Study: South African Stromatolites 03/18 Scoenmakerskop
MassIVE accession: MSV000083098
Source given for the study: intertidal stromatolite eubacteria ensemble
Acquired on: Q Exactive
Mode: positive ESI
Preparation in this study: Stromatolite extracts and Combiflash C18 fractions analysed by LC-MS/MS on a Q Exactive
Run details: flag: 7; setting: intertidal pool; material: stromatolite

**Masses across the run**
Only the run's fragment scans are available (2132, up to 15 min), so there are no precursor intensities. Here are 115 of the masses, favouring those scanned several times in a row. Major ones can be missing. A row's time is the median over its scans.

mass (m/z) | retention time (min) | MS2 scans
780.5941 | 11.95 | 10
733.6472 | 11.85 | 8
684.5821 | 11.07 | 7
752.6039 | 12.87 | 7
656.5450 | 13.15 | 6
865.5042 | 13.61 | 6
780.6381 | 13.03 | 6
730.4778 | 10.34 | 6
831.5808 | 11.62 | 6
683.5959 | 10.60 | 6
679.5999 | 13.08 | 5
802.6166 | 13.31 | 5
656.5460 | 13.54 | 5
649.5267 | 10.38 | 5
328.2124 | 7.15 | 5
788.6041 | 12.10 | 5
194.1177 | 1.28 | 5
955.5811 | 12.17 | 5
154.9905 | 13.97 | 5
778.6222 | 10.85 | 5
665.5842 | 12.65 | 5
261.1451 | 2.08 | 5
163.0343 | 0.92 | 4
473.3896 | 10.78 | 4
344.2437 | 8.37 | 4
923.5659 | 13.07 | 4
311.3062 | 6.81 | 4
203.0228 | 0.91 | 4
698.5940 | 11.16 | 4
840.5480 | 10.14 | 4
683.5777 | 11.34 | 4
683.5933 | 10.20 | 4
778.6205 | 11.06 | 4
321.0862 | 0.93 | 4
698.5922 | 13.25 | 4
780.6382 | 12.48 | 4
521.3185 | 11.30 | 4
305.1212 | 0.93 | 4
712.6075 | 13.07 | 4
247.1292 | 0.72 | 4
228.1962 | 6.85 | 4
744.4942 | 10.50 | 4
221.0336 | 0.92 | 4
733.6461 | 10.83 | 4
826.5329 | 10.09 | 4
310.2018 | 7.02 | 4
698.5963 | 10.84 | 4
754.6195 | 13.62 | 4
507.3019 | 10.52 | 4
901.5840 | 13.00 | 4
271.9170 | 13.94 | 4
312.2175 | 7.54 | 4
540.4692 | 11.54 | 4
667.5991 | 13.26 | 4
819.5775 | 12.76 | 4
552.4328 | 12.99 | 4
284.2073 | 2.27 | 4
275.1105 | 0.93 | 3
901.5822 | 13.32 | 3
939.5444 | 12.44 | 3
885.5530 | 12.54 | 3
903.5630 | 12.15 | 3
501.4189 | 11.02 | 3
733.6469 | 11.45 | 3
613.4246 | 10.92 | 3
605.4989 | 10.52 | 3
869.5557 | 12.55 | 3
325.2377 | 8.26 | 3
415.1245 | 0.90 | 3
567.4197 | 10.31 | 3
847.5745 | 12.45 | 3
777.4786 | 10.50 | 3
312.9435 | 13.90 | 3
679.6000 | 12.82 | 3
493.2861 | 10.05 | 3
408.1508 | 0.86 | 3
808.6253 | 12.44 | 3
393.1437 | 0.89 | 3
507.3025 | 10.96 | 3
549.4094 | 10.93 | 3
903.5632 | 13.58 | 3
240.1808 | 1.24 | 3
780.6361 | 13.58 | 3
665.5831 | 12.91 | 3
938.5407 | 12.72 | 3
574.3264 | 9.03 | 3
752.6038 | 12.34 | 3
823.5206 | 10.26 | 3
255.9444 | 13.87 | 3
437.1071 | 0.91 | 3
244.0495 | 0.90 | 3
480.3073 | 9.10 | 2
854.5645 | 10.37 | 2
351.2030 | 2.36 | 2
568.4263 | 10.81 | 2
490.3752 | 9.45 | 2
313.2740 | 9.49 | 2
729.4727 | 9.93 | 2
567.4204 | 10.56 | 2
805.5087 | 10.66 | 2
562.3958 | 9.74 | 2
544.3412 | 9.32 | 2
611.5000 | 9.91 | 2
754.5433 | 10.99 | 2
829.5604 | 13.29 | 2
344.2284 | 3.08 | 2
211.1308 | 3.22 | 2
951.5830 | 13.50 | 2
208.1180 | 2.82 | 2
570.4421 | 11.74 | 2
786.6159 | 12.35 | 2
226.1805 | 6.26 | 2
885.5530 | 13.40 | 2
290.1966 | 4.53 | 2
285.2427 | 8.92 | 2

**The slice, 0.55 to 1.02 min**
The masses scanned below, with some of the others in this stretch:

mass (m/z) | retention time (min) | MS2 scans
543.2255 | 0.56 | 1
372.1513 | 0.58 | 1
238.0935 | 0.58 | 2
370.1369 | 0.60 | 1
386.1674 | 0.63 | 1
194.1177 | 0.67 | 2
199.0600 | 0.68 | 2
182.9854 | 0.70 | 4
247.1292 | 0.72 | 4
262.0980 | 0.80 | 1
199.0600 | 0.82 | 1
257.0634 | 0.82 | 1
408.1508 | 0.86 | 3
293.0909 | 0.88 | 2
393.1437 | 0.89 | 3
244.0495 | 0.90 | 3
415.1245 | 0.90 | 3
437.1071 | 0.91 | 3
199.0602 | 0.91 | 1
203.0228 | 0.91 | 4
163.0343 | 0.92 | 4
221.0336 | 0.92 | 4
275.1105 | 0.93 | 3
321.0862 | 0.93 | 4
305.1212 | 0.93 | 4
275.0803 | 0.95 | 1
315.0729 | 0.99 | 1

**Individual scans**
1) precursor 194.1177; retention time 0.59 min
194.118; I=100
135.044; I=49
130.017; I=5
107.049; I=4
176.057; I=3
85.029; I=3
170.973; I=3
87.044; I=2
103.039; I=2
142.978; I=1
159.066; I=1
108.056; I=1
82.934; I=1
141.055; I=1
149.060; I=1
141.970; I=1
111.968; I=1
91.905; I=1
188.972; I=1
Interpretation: Composition C11H16NO2+; not identified further. Confidence 0.99.
Annotated peaks:
  85.029 C4H5O2+
  107.049 C7H7O+ (loss of C4H9NO)
  135.044 C8H7O2+ (loss of C3H9N)
  194.118 precursor

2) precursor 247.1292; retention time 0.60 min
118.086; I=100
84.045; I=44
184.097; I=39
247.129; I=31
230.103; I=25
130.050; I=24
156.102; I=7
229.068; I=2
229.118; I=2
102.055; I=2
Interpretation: [M+H]+ of C10H18N2O5, probably gamma-glutamylvaline, CC(C)C(NC(=O)CCC(N)C(=O)O)C(=O)O. Confidence 0.72. Class: Carboxylic acids and derivatives.
Annotated peaks:
  84.045 C4H6NO+
  118.086 C5H12NO2+ (*NC(C(=O)O)C(C)C)
  130.050 C5H8NO3+ (*C(=O)CCC(N)C(=O)O)
  156.102 C8H14NO2+ (loss of C2H5NO3)
  184.097 C9H14NO3+ (loss of CH5NO2)
  230.103 C10H16NO5+ (loss of NH3)
  247.129 precursor
Candidates for C10H18N2O5 [M+H]+, with the chance of each:
  gamma-glutamylvaline, CC(C)C(NC(=O)CCC(N)C(=O)O)C(=O)O: 0.72
  2-amino-5-[[(1S)-1-carboxybutyl]amino]-5-oxopentanoic acid, CCCC(NC(=O)CCC(N)C(=O)O)C(=O)O: 0.08
  other: 0.20

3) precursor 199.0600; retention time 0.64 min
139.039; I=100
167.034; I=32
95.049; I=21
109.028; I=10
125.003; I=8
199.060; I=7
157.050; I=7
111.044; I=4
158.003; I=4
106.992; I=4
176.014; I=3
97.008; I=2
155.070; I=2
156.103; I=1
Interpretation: C9H11O5+; most likely C9H10O5 as [M+H]+. No structure assigned. Confidence 0.87.
Annotated peaks:
  95.049 C6H7O+
  109.028 C6H5O2+ (loss of C3H6O3)
  139.039 C7H7O3+ (loss of C2H4O2)
  157.050 C7H9O4+ (loss of C2H2O)
  167.034 C8H7O4+ (loss of CH4O)
  199.060 precursor

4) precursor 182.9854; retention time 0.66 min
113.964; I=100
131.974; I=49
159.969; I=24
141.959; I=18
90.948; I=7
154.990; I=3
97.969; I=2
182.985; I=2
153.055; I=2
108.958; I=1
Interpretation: Likely inorganic or metal-containing ion. Confidence 0.80.

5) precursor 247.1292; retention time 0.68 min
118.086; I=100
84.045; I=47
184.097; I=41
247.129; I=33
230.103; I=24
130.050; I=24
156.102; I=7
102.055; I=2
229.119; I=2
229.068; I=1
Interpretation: [M+H]+ of C10H18N2O5, probably gamma-glutamylvaline, CC(C)C(NC(=O)CCC(N)C(=O)O)C(=O)O. Confidence 0.72. Class: Carboxylic acids and derivatives.
Annotated peaks:
  84.045 C4H6NO+
  118.086 C5H12NO2+ (*NC(C(=O)O)C(C)C)
  130.050 C5H8NO3+ (*C(=O)CCC(N)C(=O)O)
  156.102 C8H14NO2+ (loss of C2H5NO3)
  184.097 C9H14NO3+ (loss of CH5NO2)
  230.103 C10H16NO5+ (loss of NH3)
  247.129 precursor
Candidates for C10H18N2O5 [M+H]+, with the chance of each:
  gamma-glutamylvaline, CC(C)C(NC(=O)CCC(N)C(=O)O)C(=O)O: 0.72
  2-amino-5-[[(1S)-1-carboxybutyl]amino]-5-oxopentanoic acid, CCCC(NC(=O)CCC(N)C(=O)O)C(=O)O: 0.08
  other: 0.20

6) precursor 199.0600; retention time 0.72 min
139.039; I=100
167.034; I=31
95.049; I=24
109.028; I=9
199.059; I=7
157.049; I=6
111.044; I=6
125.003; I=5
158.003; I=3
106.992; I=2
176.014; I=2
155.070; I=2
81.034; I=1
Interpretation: C9H11O5+; most likely C9H10O5 as [M+H]+. No structure assigned. Confidence 0.87.
Annotated peaks:
  95.049 C6H7O+
  109.028 C6H5O2+ (loss of C3H6O3)
  111.044 C6H7O2+ (loss of C3H4O3)
  139.039 C7H7O3+ (loss of C2H4O2)
  157.049 C7H9O4+ (loss of C2H2O)
  167.034 C8H7O4+ (loss of CH4O)
  199.059 precursor

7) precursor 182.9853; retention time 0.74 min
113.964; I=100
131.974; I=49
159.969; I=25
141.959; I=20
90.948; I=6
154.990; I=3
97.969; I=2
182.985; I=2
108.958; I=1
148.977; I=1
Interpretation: Likely inorganic or metal-containing ion. Confidence 0.80.

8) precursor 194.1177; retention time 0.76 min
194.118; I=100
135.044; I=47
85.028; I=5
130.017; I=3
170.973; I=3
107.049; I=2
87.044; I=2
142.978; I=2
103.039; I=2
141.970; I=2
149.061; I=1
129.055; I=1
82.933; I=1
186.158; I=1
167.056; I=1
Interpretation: Composition C11H16NO2+; not identified further. Confidence 0.99.
Annotated peaks:
  85.028 C4H5O2+
  87.044 C4H7O2+
  107.049 C7H7O+ (loss of C4H9NO)
  135.044 C8H7O2+ (loss of C3H9N)
  194.118 precursor

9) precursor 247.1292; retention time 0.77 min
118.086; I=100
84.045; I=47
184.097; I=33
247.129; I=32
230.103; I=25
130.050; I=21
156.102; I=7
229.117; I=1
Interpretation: [M+H]+ of C10H18N2O5, probably gamma-glutamylvaline, CC(C)C(NC(=O)CCC(N)C(=O)O)C(=O)O. Confidence 0.72. Class: Carboxylic acids and derivatives.
Annotated peaks:
  84.045 C4H6NO+
  118.086 C5H12NO2+ (*NC(C(=O)O)C(C)C)
  130.050 C5H8NO3+ (*C(=O)CCC(N)C(=O)O)
  156.102 C8H14NO2+ (loss of C2H5NO3)
  184.097 C9H14NO3+ (loss of CH5NO2)
  230.103 C10H16NO5+ (loss of NH3)
  247.129 precursor
Candidates for C10H18N2O5 [M+H]+, with the chance of each:
  gamma-glutamylvaline, CC(C)C(NC(=O)CCC(N)C(=O)O)C(=O)O: 0.72
  2-amino-5-[[(1S)-1-carboxybutyl]amino]-5-oxopentanoic acid, CCCC(NC(=O)CCC(N)C(=O)O)C(=O)O: 0.08
  other: 0.20

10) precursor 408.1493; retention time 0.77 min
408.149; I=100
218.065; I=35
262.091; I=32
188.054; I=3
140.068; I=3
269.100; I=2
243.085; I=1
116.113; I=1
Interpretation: Precursor loses C6H10O4 to 262.091. No formula scored well. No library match.

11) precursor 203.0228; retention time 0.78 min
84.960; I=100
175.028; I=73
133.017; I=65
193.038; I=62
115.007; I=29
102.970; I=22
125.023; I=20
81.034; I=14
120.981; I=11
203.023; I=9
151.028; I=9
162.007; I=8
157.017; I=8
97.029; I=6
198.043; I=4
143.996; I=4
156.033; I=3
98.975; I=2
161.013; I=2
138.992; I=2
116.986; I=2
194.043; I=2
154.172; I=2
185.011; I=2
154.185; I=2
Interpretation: Reads as calcium adduct ion (CaC6H11O5+). Confidence 0.93.

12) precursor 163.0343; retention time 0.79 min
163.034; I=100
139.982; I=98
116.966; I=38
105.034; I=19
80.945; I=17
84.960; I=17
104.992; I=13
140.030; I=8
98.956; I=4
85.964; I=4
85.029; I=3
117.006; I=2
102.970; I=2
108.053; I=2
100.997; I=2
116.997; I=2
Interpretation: Likely inorganic or metal-containing ion. Confidence 0.80.

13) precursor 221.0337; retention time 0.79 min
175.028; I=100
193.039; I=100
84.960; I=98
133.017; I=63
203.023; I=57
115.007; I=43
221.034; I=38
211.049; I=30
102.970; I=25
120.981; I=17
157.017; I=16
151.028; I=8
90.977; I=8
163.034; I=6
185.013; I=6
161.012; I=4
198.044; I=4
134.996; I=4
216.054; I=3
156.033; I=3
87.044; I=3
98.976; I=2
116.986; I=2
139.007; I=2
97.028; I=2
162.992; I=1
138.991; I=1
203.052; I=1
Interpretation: Reads as calcium adduct ion (CaC6H13O6+). Confidence 0.86.

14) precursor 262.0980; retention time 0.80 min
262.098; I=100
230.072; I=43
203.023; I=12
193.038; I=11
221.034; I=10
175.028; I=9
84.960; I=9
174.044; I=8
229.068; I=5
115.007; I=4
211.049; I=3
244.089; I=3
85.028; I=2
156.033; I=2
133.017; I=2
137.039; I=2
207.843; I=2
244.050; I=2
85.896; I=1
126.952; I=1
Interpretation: Precursor loses CH4O to 230.072. No formula scored well. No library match.

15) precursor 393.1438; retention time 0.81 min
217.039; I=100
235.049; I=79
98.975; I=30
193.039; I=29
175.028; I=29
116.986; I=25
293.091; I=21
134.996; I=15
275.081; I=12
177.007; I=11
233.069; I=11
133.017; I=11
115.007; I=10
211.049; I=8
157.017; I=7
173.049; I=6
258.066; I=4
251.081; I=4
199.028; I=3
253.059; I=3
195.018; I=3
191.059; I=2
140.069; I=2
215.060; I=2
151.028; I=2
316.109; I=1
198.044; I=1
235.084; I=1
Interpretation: Reads as calcium adduct ion (CaC15H29O9+). Confidence 0.76.

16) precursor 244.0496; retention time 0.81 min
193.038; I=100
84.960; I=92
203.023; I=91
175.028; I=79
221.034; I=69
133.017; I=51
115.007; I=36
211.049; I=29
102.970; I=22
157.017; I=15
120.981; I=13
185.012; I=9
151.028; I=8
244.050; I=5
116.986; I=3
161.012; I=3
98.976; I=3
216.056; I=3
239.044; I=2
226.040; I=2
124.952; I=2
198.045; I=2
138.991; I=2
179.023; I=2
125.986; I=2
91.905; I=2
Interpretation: Reads as calcium adduct ion (CaC8H14NO5+). Confidence 0.81.

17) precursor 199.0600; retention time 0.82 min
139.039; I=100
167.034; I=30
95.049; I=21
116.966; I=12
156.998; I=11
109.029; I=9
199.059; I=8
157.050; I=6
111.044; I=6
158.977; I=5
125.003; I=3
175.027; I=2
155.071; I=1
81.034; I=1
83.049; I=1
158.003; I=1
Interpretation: C9H11O5+; most likely C9H10O5 as [M+H]+. No structure assigned. Confidence 0.86.
Annotated peaks:
  95.049 C6H7O+
  109.029 C6H5O2+ (loss of C3H6O3)
  111.044 C6H7O2+ (loss of C3H4O3)
  139.039 C7H7O3+ (loss of C2H4O2)
  157.050 C7H9O4+ (loss of C2H2O)
  167.034 C8H7O4+ (loss of CH4O)
  199.059 precursor

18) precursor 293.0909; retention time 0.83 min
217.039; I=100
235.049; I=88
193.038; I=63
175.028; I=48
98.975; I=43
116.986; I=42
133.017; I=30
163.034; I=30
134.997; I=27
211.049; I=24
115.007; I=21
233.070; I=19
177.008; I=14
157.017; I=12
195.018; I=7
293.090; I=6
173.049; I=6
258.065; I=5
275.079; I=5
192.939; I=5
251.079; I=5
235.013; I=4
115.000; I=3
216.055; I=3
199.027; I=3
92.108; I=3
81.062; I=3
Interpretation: Reads as calcium adduct ion (CaC10H21O7+). Confidence 0.72.

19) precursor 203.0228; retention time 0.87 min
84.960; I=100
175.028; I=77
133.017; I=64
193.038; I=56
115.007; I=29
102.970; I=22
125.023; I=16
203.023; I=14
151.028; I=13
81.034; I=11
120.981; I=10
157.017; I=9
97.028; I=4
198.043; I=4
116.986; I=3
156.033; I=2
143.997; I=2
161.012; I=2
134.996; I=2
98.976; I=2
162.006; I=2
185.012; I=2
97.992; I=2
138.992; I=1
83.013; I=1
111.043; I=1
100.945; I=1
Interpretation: Reads as calcium adduct ion (CaC6H11O5+). Confidence 0.93.

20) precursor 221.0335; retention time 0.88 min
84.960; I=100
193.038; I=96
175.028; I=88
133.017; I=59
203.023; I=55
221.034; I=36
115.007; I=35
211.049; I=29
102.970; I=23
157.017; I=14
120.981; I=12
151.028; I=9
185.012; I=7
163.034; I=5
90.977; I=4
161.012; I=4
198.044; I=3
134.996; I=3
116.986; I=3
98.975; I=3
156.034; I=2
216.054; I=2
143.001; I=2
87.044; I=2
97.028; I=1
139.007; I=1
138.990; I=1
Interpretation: Reads as calcium adduct ion (CaC6H13O6+). Confidence 0.86.

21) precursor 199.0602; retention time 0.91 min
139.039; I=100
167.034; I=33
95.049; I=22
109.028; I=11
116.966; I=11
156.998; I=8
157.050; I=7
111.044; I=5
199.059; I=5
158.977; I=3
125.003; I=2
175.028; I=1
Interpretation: C9H11O5+; most likely C9H10O5 as [M+H]+. No structure assigned. Confidence 0.87.
Annotated peaks:
  95.049 C6H7O+
  109.028 C6H5O2+ (loss of C3H6O3)
  111.044 C6H7O2+ (loss of C3H4O3)
  139.039 C7H7O3+ (loss of C2H4O2)
  157.050 C7H9O4+ (loss of C2H2O)
  167.034 C8H7O4+ (loss of CH4O)
  199.059 precursor

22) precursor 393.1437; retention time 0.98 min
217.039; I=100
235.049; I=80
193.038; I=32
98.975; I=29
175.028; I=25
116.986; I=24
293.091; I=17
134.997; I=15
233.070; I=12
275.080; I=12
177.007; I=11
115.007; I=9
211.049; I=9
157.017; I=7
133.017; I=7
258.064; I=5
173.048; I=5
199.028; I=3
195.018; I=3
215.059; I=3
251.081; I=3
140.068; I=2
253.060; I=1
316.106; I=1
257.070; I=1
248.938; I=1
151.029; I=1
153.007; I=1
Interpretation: Reads as calcium adduct ion (CaC15H29O9+). Confidence 0.76.

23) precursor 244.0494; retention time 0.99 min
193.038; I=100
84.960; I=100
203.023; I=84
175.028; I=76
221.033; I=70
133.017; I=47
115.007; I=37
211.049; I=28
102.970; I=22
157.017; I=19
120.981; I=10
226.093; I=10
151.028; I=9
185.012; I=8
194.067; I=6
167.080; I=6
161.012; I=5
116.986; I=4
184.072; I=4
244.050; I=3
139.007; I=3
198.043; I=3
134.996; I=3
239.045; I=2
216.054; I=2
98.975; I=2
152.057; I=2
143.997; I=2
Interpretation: Reads as calcium adduct ion (CaC8H14NO5+). Confidence 0.81.

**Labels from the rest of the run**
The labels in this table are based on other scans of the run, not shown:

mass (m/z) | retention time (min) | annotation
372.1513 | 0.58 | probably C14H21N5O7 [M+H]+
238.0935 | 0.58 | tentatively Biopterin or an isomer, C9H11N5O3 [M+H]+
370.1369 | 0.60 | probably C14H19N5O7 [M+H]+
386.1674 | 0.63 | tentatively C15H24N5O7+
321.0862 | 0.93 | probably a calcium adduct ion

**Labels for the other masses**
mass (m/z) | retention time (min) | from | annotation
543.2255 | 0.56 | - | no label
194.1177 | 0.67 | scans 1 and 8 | C11H16NO2+
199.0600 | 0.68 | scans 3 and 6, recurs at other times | probably C9H10O5 [M+H]+ (perhaps background, or a peak's tail)
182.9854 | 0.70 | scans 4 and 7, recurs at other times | probably an inorganic or metal-containing ion (perhaps background, or a peak's tail)
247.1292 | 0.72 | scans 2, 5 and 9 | likely gamma-glutamylvaline, C10H18N2O5 [M+H]+
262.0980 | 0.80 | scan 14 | no label
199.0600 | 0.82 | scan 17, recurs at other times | probably C9H10O5 [M+H]+ (perhaps background, or a peak's tail)
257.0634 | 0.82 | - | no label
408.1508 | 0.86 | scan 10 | no label
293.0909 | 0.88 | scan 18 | probably a calcium adduct ion
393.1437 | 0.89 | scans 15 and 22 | probably a calcium adduct ion
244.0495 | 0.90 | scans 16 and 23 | probably a calcium adduct ion
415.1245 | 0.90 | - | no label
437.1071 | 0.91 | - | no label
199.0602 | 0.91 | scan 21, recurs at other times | probably C9H10O5 [M+H]+ (perhaps background, or a peak's tail)
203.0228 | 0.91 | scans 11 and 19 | probably a calcium adduct ion
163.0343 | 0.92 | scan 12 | probably an inorganic or metal-containing ion
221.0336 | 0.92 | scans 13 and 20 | probably a calcium adduct ion
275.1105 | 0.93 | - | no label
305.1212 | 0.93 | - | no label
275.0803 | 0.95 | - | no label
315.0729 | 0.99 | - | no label